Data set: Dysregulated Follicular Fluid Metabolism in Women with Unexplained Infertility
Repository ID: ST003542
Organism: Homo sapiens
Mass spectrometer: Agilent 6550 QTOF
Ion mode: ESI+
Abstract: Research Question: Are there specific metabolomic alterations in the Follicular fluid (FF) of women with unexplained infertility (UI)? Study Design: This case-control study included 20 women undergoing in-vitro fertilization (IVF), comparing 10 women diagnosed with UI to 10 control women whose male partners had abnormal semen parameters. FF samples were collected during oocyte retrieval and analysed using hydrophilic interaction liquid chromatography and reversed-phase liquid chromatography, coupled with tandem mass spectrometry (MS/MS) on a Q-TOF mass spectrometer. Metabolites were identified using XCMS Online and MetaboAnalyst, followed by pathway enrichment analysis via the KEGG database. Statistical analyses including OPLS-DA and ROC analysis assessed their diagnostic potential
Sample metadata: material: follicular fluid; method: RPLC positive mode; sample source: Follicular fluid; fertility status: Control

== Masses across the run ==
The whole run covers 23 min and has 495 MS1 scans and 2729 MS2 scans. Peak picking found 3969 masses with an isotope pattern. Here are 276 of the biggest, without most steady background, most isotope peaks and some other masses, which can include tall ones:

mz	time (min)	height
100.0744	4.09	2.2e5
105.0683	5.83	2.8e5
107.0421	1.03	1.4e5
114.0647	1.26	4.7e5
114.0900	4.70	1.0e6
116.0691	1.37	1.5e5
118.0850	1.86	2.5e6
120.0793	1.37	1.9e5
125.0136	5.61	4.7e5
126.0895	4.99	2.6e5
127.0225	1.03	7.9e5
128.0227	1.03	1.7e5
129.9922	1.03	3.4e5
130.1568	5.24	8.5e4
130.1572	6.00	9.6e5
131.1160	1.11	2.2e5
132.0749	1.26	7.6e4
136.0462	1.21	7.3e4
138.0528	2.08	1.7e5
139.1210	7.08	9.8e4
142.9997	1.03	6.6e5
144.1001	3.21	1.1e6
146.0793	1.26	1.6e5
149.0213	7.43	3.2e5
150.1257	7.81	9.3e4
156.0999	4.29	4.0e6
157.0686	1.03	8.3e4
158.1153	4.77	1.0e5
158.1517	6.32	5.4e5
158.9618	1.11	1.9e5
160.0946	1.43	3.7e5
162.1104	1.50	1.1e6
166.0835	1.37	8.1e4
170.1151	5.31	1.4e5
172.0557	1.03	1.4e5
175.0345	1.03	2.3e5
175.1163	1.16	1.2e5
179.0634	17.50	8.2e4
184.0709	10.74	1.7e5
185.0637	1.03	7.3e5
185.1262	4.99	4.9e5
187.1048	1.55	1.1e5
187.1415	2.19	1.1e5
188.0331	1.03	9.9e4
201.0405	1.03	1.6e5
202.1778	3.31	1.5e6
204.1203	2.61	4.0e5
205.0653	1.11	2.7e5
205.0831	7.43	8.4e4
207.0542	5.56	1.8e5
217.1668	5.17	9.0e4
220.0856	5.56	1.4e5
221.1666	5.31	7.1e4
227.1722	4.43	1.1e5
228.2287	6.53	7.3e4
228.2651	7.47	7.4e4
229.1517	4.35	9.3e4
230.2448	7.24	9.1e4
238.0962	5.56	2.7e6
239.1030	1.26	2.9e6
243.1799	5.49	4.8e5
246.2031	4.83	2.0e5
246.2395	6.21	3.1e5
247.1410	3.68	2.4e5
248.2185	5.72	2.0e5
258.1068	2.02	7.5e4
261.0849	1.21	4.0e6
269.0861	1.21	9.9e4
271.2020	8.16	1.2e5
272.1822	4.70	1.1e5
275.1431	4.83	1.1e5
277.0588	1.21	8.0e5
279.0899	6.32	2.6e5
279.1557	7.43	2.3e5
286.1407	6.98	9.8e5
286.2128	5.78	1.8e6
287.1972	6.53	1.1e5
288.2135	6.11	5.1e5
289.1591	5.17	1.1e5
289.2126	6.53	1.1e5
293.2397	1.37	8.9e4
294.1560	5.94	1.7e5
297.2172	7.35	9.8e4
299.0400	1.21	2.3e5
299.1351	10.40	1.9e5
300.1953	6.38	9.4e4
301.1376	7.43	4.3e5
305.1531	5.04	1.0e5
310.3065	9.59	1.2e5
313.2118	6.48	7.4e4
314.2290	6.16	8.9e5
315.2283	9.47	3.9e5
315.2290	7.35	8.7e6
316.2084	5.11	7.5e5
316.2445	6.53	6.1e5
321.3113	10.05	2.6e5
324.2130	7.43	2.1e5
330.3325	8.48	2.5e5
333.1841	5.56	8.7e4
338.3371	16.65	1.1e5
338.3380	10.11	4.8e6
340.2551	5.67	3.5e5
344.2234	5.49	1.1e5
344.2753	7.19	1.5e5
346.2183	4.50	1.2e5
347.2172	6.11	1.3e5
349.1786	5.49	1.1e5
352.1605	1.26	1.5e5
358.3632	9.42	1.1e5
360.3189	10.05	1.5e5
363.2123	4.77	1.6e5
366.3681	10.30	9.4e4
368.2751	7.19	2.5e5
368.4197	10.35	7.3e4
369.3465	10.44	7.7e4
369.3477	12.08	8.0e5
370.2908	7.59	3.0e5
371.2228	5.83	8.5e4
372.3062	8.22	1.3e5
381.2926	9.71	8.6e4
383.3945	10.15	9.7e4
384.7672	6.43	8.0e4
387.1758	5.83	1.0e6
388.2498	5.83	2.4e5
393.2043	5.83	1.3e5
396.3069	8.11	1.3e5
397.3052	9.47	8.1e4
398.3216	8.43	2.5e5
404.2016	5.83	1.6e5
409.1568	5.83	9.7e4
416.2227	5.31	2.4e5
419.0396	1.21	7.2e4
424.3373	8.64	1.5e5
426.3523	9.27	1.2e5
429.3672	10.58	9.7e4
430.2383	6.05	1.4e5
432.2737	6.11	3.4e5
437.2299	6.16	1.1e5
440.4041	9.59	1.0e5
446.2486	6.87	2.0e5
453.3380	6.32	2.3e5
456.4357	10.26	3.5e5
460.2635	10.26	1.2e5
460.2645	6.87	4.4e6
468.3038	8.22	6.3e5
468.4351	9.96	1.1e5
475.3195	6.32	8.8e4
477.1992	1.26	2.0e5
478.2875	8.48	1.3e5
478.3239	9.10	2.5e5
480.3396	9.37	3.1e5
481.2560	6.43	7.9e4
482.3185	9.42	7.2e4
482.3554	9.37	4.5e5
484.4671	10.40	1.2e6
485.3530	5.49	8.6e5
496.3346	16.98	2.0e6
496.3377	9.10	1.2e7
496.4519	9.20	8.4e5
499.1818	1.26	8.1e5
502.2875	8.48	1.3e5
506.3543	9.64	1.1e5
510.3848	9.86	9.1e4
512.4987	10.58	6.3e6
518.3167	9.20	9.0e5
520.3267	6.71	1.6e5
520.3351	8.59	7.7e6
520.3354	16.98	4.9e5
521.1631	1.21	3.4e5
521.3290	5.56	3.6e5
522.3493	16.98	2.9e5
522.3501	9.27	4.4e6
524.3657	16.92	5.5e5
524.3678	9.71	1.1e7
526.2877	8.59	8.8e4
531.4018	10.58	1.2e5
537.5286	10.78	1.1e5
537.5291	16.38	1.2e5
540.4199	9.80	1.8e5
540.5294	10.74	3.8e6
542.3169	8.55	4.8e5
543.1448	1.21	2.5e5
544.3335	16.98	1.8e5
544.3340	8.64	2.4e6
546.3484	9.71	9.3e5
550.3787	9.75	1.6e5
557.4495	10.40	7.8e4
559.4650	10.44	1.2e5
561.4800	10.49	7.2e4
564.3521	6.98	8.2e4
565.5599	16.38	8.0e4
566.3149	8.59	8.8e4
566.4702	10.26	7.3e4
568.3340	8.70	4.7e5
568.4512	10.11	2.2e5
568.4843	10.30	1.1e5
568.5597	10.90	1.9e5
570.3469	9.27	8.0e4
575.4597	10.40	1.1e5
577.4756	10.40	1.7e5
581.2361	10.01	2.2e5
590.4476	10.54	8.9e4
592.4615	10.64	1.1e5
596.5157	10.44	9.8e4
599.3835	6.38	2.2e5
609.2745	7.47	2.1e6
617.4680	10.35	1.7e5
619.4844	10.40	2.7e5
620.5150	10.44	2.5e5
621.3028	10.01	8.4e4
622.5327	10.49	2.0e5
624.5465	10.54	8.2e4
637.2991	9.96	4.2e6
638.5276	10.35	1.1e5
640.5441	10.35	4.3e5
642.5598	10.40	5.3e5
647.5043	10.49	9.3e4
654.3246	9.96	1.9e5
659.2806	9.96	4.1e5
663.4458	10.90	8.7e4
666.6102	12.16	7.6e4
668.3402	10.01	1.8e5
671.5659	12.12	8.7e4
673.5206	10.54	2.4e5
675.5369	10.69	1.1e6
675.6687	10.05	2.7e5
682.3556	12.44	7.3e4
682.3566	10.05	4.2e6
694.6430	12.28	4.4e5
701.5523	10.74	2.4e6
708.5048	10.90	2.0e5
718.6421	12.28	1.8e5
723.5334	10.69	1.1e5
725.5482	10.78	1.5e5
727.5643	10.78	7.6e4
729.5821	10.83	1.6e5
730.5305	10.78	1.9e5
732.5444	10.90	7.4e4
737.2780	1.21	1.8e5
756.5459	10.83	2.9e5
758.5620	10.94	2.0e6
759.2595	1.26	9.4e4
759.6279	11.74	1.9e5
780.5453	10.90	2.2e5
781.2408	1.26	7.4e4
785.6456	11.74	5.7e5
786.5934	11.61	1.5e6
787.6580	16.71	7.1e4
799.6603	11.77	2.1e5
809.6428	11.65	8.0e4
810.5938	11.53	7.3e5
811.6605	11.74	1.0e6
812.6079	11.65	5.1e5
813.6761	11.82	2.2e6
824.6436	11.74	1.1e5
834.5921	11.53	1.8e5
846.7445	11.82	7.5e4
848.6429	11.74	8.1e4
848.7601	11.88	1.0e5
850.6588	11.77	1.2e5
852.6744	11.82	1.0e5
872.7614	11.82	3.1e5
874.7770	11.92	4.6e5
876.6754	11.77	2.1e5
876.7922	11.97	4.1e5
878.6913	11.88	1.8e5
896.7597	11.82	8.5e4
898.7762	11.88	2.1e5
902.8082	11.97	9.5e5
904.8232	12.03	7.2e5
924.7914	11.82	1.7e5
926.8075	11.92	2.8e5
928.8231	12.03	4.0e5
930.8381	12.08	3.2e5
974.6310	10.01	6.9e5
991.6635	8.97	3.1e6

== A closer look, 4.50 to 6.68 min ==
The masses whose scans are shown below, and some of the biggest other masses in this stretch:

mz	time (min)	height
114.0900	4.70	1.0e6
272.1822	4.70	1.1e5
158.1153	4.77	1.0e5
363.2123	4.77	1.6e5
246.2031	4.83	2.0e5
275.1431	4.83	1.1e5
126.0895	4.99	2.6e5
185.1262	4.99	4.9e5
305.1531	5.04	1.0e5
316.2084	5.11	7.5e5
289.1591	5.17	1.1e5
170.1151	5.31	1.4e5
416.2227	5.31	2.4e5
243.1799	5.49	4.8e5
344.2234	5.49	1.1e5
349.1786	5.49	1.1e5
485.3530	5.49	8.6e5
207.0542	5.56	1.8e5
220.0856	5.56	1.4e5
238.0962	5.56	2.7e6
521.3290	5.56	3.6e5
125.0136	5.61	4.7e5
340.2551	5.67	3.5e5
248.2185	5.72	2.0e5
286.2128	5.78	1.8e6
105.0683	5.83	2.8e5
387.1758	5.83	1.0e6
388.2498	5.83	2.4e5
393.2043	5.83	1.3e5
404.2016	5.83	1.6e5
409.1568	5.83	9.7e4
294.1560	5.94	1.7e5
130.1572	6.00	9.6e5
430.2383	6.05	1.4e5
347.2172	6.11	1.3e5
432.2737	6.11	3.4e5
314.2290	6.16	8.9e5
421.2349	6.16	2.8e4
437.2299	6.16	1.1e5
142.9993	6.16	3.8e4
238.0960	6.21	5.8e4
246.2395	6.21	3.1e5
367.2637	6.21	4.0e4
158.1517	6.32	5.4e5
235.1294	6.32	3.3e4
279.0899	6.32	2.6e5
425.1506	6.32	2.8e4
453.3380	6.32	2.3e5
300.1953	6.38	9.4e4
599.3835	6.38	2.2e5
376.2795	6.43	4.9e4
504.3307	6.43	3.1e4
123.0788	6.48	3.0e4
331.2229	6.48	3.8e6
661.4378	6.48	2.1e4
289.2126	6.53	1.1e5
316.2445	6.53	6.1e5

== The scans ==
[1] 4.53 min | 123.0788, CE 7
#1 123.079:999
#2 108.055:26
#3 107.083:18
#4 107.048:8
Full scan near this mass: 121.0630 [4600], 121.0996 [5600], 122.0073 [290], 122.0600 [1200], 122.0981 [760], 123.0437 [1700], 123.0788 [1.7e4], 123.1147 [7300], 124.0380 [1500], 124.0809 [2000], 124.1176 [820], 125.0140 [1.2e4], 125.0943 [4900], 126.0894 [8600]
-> Composition C8H11O+; not identified further. A better scan would help confirm this.

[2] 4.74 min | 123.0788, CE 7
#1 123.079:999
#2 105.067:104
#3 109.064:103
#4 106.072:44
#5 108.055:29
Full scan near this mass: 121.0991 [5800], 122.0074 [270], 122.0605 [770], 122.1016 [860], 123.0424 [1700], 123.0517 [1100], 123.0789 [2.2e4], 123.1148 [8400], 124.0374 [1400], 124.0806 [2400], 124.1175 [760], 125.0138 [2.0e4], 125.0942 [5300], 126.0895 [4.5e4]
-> Composition C8H11O+; not identified further. A better scan would help confirm this.

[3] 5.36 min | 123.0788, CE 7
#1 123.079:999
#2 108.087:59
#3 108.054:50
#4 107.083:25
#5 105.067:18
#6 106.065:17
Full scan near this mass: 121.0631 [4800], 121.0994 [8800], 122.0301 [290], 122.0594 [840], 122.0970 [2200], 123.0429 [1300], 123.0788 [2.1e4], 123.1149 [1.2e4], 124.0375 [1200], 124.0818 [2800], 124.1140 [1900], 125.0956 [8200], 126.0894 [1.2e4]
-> Composition C8H11O+; not identified further. A better scan would help confirm this.

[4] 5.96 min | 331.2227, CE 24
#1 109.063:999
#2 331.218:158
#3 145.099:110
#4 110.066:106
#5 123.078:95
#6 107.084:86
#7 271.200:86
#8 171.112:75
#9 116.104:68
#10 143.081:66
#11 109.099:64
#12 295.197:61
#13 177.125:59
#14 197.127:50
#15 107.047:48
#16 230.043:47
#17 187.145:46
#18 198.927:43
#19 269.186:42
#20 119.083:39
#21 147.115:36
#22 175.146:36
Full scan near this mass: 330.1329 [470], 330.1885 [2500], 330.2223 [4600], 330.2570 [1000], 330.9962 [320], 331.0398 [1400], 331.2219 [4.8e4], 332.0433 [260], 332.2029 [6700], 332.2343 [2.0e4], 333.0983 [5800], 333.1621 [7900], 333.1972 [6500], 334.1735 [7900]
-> Likely formula C21H30O3 ([M+H]+, ion C21H31O3+). A better scan would help confirm this.
Peak assignments:
  107.084 = C8H11+
  109.063 = C7H9O+
  145.099 = C11H13+ (C10H18O3 lost)
  269.186 = C19H25O+ (C2H6O2 lost)

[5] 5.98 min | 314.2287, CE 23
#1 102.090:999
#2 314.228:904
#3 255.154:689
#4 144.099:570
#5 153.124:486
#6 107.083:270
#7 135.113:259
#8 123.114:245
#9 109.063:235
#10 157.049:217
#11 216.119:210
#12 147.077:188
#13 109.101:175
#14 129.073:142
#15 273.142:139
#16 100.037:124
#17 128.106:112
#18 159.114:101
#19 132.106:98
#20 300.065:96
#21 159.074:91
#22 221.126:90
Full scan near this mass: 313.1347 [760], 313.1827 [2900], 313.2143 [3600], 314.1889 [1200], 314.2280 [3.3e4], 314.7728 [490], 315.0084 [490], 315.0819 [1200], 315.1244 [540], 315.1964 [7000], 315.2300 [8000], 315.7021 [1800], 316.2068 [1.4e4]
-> Composition C17H32NO4+; not identified further. A better scan would help confirm this. Much of the strong signal is not assigned to this ion.

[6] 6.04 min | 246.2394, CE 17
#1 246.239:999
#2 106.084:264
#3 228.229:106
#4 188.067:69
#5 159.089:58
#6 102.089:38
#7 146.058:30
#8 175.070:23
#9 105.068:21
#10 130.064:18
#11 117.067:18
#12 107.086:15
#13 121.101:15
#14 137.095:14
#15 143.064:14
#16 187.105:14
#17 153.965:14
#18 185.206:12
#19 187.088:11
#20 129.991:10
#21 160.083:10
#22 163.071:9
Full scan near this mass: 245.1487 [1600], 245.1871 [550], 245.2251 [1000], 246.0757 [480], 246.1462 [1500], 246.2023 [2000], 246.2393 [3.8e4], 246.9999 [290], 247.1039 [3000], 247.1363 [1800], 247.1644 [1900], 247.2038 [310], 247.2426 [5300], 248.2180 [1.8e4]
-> Neutral losses: H2O to 228.229.

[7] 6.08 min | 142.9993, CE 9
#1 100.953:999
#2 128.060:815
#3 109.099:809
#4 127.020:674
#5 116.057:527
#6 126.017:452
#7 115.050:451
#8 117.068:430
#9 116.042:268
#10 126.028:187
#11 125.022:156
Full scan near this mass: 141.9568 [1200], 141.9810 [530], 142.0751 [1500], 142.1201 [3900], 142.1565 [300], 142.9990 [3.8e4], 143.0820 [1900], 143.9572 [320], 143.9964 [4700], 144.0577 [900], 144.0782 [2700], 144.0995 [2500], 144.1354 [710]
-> Neutral losses: C3H6 to 100.953.

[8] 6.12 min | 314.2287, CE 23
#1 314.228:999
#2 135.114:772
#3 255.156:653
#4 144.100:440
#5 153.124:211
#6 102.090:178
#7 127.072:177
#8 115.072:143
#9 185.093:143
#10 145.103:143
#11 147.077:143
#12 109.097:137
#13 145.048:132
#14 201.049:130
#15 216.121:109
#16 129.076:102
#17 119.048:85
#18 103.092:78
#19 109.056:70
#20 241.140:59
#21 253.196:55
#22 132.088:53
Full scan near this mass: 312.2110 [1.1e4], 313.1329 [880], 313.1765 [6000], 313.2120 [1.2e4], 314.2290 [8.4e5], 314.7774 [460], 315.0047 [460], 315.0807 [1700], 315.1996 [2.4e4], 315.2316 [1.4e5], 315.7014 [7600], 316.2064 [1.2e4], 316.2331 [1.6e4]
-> Composition C17H32NO4+; not identified further. A better scan would help confirm this. Much of the strong signal is not assigned to this ion.

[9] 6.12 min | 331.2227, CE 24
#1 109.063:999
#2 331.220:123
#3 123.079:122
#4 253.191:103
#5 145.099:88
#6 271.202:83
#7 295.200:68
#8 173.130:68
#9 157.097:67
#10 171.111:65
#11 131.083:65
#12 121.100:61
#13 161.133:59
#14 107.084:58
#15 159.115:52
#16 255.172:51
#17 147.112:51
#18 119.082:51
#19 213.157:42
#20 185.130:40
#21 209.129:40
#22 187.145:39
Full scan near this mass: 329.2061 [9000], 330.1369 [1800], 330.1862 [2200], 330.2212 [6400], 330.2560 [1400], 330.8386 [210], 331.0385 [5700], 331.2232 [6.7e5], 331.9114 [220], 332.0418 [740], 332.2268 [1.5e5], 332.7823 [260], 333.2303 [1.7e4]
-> Tentatively hydroxyprogesterone, CC(=O)C1(O)CCC2C3CCC4=CC(=O)CCC4(C)C3CCC21C (C21H30O3, [M+H]+).
Possible structures for C21H30O3 [M+H]+ (probability):
  hydroxyprogesterone, CC(=O)C1(O)CCC2C3CCC4=CC(=O)CCC4(C)C3CCC21C (55%)
  16alpha-hydroxyprogesterone, CC(=O)C1C(O)CC2C3CCC4=CC(=O)CCC4(C)C3CCC21C (11%)
  CC(=O)C1CCC2(O)C3CCC4=CC(=O)CCC4(C)C3CCC12C (5%)
  CC(=O)C1(O)CC(C)C2C3CCC4=CC(=O)CCC4C3CCC21C (5%)
  15beta-Hydroxyprogesterone, CC(=O)C1CC(O)C2C3CCC4=CC(=O)CCC4(C)C3CCC12C (3%)
  not listed (21%)
Peak assignments:
  107.084 = C8H11+
  109.063 = C7H9O+
  121.100 = C9H13+
  123.079 = C8H11O+
  145.099 = C11H13+ (C10H18O3 lost)
  159.115 = C12H15+ (C9H16O3 lost)
  185.130 = C14H17+ (C7H14O3 lost)
  255.172 = C18H23O+ (C3H8O2 lost)
  271.202 = C19H27O+ (C2H4O2 lost)
  331.220 = C21H31O3+ (precursor)

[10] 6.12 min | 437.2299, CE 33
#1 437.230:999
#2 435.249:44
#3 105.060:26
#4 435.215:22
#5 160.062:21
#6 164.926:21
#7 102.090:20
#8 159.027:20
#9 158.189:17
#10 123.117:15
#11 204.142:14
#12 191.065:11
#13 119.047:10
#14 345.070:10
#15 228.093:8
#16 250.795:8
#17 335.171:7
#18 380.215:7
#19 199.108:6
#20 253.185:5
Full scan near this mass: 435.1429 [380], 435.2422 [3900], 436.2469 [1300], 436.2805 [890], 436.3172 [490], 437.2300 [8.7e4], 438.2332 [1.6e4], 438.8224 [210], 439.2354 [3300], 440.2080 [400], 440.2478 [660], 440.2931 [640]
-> Low-mass fragments fit 158.189 C10H24N+, 123.117 C9H15+.

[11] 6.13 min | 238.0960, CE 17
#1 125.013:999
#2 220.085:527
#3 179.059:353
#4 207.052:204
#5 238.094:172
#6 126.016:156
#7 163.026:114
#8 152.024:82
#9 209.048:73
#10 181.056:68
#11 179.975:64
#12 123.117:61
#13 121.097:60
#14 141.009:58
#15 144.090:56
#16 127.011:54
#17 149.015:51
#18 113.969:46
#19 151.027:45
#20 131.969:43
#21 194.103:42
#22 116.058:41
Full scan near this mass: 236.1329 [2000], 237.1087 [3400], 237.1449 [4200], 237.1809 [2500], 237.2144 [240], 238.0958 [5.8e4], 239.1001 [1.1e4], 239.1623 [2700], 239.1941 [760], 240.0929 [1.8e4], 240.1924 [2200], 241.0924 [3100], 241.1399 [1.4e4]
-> Composition C13H17ClNO+; not identified further. A better scan would help confirm this.

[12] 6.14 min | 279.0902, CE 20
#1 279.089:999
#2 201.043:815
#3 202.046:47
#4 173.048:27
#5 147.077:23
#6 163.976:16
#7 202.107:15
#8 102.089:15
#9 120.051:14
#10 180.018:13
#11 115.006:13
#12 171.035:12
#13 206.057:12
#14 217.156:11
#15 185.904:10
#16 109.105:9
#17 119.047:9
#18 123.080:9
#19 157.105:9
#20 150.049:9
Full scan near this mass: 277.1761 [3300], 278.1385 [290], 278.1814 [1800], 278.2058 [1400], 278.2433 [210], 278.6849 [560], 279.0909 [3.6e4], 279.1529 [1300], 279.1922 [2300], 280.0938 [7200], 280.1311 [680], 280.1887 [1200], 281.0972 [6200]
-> [M+H]+ of C18H15OP, probably Triphenylphosphine oxide, O=P(c1ccccc1)(c1ccccc1)c1ccccc1.

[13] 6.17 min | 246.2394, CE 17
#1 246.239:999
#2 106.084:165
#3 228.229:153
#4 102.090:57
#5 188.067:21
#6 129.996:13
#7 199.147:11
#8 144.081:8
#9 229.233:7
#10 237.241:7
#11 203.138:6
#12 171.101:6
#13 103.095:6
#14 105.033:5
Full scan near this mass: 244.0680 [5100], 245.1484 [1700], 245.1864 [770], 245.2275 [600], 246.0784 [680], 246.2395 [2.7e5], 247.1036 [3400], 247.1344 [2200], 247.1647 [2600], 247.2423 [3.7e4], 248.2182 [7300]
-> Composition C14H32NO2+; not identified further. A better scan would help confirm this.
Peak assignments:
  228.229 = C14H30NO+ (H2O lost)
  246.239 = C14H32NO2+ (precursor)

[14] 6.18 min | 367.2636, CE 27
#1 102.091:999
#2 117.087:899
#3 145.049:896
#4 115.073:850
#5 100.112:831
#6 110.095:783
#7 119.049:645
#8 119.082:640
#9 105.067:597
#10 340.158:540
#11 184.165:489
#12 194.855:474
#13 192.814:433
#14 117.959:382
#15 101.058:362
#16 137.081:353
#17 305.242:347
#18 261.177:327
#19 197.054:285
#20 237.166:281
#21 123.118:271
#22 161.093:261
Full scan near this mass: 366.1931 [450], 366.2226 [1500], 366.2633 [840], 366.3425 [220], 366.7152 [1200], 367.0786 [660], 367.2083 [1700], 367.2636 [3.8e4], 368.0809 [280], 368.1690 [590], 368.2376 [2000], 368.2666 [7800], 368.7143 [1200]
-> Low-mass fragments fit 110.095 C7H12N+, 102.091 C5H12NO+, 100.112 C6H14N+.

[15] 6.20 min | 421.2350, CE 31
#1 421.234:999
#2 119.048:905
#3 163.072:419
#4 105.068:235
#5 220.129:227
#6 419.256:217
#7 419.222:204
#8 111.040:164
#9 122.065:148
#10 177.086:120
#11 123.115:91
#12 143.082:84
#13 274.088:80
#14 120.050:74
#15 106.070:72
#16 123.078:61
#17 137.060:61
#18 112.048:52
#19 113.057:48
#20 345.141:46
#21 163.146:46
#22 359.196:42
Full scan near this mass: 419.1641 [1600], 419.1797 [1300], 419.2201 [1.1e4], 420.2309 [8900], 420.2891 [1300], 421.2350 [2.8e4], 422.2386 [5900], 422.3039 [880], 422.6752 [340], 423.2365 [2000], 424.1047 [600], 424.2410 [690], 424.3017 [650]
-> Low-mass fragments fit 163.146 C12H19+, 123.115 C9H15+.

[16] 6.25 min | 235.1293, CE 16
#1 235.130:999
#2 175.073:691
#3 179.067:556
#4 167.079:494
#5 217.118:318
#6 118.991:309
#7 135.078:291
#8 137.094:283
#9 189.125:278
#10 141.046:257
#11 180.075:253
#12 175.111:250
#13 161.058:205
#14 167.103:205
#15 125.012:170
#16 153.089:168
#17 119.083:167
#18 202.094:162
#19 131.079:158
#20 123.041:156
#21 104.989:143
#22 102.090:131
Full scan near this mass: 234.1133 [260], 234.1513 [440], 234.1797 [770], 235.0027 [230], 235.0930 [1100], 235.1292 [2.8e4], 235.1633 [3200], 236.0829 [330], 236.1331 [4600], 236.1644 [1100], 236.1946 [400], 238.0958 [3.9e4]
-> Neutral losses: H2O to 217.118, CH2O2 to 189.125, C4H8 to 179.067.

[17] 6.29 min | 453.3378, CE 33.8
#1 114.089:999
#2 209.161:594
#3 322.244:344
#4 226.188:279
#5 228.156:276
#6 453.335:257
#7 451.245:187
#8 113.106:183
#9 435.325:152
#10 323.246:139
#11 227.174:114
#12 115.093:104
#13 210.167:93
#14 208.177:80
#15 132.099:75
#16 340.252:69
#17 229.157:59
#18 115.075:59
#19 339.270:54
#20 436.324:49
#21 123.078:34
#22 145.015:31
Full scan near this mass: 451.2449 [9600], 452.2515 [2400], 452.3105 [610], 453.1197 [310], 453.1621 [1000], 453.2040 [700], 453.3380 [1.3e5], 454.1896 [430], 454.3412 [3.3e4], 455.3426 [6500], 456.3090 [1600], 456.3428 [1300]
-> Composition C24H45N4O4+; not identified further. Likely class: Lactams.
Peak assignments:
  113.106 = C6H13N2+
  115.075 = C6H11O2+
  227.174 = C12H23N2O2+
  322.244 = C18H32N3O2+ (C6H13NO2 lost)
  453.335 = C24H45N4O4+ (precursor)

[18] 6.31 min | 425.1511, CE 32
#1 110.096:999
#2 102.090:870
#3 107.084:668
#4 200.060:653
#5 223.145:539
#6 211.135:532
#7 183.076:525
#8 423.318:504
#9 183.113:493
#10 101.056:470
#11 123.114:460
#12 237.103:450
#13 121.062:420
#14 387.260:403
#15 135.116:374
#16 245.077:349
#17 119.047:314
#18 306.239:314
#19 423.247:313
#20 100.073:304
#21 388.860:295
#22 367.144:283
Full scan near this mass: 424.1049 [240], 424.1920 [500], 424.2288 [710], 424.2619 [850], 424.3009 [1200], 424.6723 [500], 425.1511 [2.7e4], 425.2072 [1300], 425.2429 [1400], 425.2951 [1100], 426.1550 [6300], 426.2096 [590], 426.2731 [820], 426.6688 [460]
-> Low-mass fragments fit 135.116 C10H15+, 110.096 C7H12N+, 107.084 C8H11+.

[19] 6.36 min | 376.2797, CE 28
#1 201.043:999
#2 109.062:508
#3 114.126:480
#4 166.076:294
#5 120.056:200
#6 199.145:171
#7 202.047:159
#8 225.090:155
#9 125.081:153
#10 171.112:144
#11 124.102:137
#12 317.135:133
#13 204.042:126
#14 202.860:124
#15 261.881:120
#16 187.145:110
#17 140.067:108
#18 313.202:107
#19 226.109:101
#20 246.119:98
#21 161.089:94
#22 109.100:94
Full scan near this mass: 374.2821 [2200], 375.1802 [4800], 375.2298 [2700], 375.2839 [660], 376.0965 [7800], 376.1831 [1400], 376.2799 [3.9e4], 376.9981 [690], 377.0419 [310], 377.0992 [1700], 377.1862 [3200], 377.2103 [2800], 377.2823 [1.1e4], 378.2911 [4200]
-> Low-mass fragments fit 125.081 C5H9N4+, 114.126 C7H16N+, 109.100 C8H13+.

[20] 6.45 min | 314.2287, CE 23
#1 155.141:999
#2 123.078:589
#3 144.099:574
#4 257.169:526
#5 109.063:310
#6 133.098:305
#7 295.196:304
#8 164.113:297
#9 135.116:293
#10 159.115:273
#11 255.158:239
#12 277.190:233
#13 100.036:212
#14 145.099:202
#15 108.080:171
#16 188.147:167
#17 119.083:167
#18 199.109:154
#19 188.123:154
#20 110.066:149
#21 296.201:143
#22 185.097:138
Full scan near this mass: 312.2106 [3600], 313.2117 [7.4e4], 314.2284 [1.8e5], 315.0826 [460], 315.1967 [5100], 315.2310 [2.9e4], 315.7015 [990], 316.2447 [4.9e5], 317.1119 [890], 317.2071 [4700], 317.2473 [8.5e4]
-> Low-mass fragments fit 108.080 C7H10N+.

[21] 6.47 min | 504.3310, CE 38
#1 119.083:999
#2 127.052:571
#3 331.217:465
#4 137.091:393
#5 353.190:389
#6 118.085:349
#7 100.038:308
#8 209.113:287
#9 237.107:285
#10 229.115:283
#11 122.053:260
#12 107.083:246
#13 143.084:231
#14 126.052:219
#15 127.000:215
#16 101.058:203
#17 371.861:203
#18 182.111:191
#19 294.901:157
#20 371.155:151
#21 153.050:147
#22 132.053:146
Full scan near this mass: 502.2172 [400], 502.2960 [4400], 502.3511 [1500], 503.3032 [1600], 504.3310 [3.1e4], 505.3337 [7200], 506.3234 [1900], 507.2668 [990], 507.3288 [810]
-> Low-mass fragments fit 143.084 C11H11+, 118.085 C5H12NO2+, 100.038 C4H6NO2+.

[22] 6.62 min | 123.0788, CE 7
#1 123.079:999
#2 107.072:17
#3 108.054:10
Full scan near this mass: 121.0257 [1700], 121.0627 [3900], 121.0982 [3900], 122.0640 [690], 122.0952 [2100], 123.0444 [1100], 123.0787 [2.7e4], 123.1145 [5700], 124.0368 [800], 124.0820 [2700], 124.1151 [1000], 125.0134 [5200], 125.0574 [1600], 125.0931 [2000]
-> Composition C8H11O+; not identified further. May be an in-source fragment.

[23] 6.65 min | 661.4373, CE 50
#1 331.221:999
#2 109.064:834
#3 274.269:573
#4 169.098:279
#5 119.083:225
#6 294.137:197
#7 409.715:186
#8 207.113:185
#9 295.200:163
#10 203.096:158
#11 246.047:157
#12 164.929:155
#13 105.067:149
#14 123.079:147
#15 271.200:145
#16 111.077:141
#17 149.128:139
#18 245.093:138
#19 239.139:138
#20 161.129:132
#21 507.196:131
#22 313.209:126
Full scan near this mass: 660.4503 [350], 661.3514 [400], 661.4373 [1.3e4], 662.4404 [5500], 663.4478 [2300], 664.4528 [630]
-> This mass peaks at the same time as that of scan 9, and together they fit one molecule, C21H30O3, as [M+H]+ there and [2M+H]+ here. The ion is then C42H61O6+.

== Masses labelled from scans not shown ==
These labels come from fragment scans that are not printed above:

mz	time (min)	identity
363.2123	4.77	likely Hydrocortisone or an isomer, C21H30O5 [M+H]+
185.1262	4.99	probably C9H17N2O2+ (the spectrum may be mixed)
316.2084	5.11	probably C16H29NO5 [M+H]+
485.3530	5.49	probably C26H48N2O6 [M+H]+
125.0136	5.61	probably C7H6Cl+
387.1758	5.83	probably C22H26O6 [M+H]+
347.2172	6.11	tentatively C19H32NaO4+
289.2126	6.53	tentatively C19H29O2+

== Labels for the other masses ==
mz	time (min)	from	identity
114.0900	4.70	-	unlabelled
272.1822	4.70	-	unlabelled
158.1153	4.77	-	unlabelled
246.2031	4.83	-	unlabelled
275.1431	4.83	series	probably a PEG-type polymer or detergent, in a series 44.026 Da apart in neutral mass
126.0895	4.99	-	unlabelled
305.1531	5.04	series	probably a PEG-type polymer or detergent, in a series 44.026 Da apart in neutral mass
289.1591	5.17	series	probably a PEG-type polymer or detergent, in a series 44.026 Da apart in neutral mass
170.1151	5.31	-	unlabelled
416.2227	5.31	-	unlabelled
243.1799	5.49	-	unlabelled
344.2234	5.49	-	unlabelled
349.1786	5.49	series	probably a PEG-type polymer or detergent, in a series 44.026 Da apart in neutral mass
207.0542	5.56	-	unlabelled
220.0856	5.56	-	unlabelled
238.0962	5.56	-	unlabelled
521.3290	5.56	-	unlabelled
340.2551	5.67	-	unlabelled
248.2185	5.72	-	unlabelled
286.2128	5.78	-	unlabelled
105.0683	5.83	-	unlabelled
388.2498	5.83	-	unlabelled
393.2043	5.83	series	probably a PEG-type polymer or detergent, in a series 44.026 Da apart in neutral mass
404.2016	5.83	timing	probably [M+NH4]+ of the molecule that gives 387.1758 (C22H26O6)
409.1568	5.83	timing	probably [M+Na]+ of the molecule that gives 387.1758 (C22H26O6)
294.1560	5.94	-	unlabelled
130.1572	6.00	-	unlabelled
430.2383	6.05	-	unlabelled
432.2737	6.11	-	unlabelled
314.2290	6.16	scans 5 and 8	probably C17H32NO4+ (the spectrum may be mixed)
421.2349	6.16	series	probably a PEG-type polymer or detergent, in a series 44.026 Da apart in neutral mass
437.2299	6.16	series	probably a PEG-type polymer or detergent, in a series 44.026 Da apart in neutral mass
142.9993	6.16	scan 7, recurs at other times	unlabelled (perhaps background, or a peak's tail)
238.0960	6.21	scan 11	probably C13H17ClNO+
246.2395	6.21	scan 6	unlabelled
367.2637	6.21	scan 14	unlabelled
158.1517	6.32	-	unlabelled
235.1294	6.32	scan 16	unlabelled
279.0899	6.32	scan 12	likely Triphenylphosphine oxide, C18H15OP [M+H]+, usually a lab contaminant
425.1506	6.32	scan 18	unlabelled
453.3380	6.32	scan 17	C24H45N4O4+
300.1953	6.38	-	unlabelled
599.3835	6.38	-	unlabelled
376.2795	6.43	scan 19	unlabelled
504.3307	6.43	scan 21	unlabelled
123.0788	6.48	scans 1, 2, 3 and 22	probably C8H11O+
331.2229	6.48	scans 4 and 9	tentatively hydroxyprogesterone, C21H30O3 [M+H]+
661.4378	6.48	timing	probably [2M+H]+ of the molecule that gives 331.2229 (tentatively hydroxyprogesterone)
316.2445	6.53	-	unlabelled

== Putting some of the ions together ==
- At 5.83 min, 3 masses probably come from one molecule, C22H26O6: 387.1758 [M+H]+, 409.1568 [M+Na]+ and 404.2016 [M+NH4]+.
- At 6.48 min, 2 masses probably come from one molecule, tentatively hydroxyprogesterone (C21H30O3): 331.2229 [M+H]+ and 661.4378 [2M+H]+.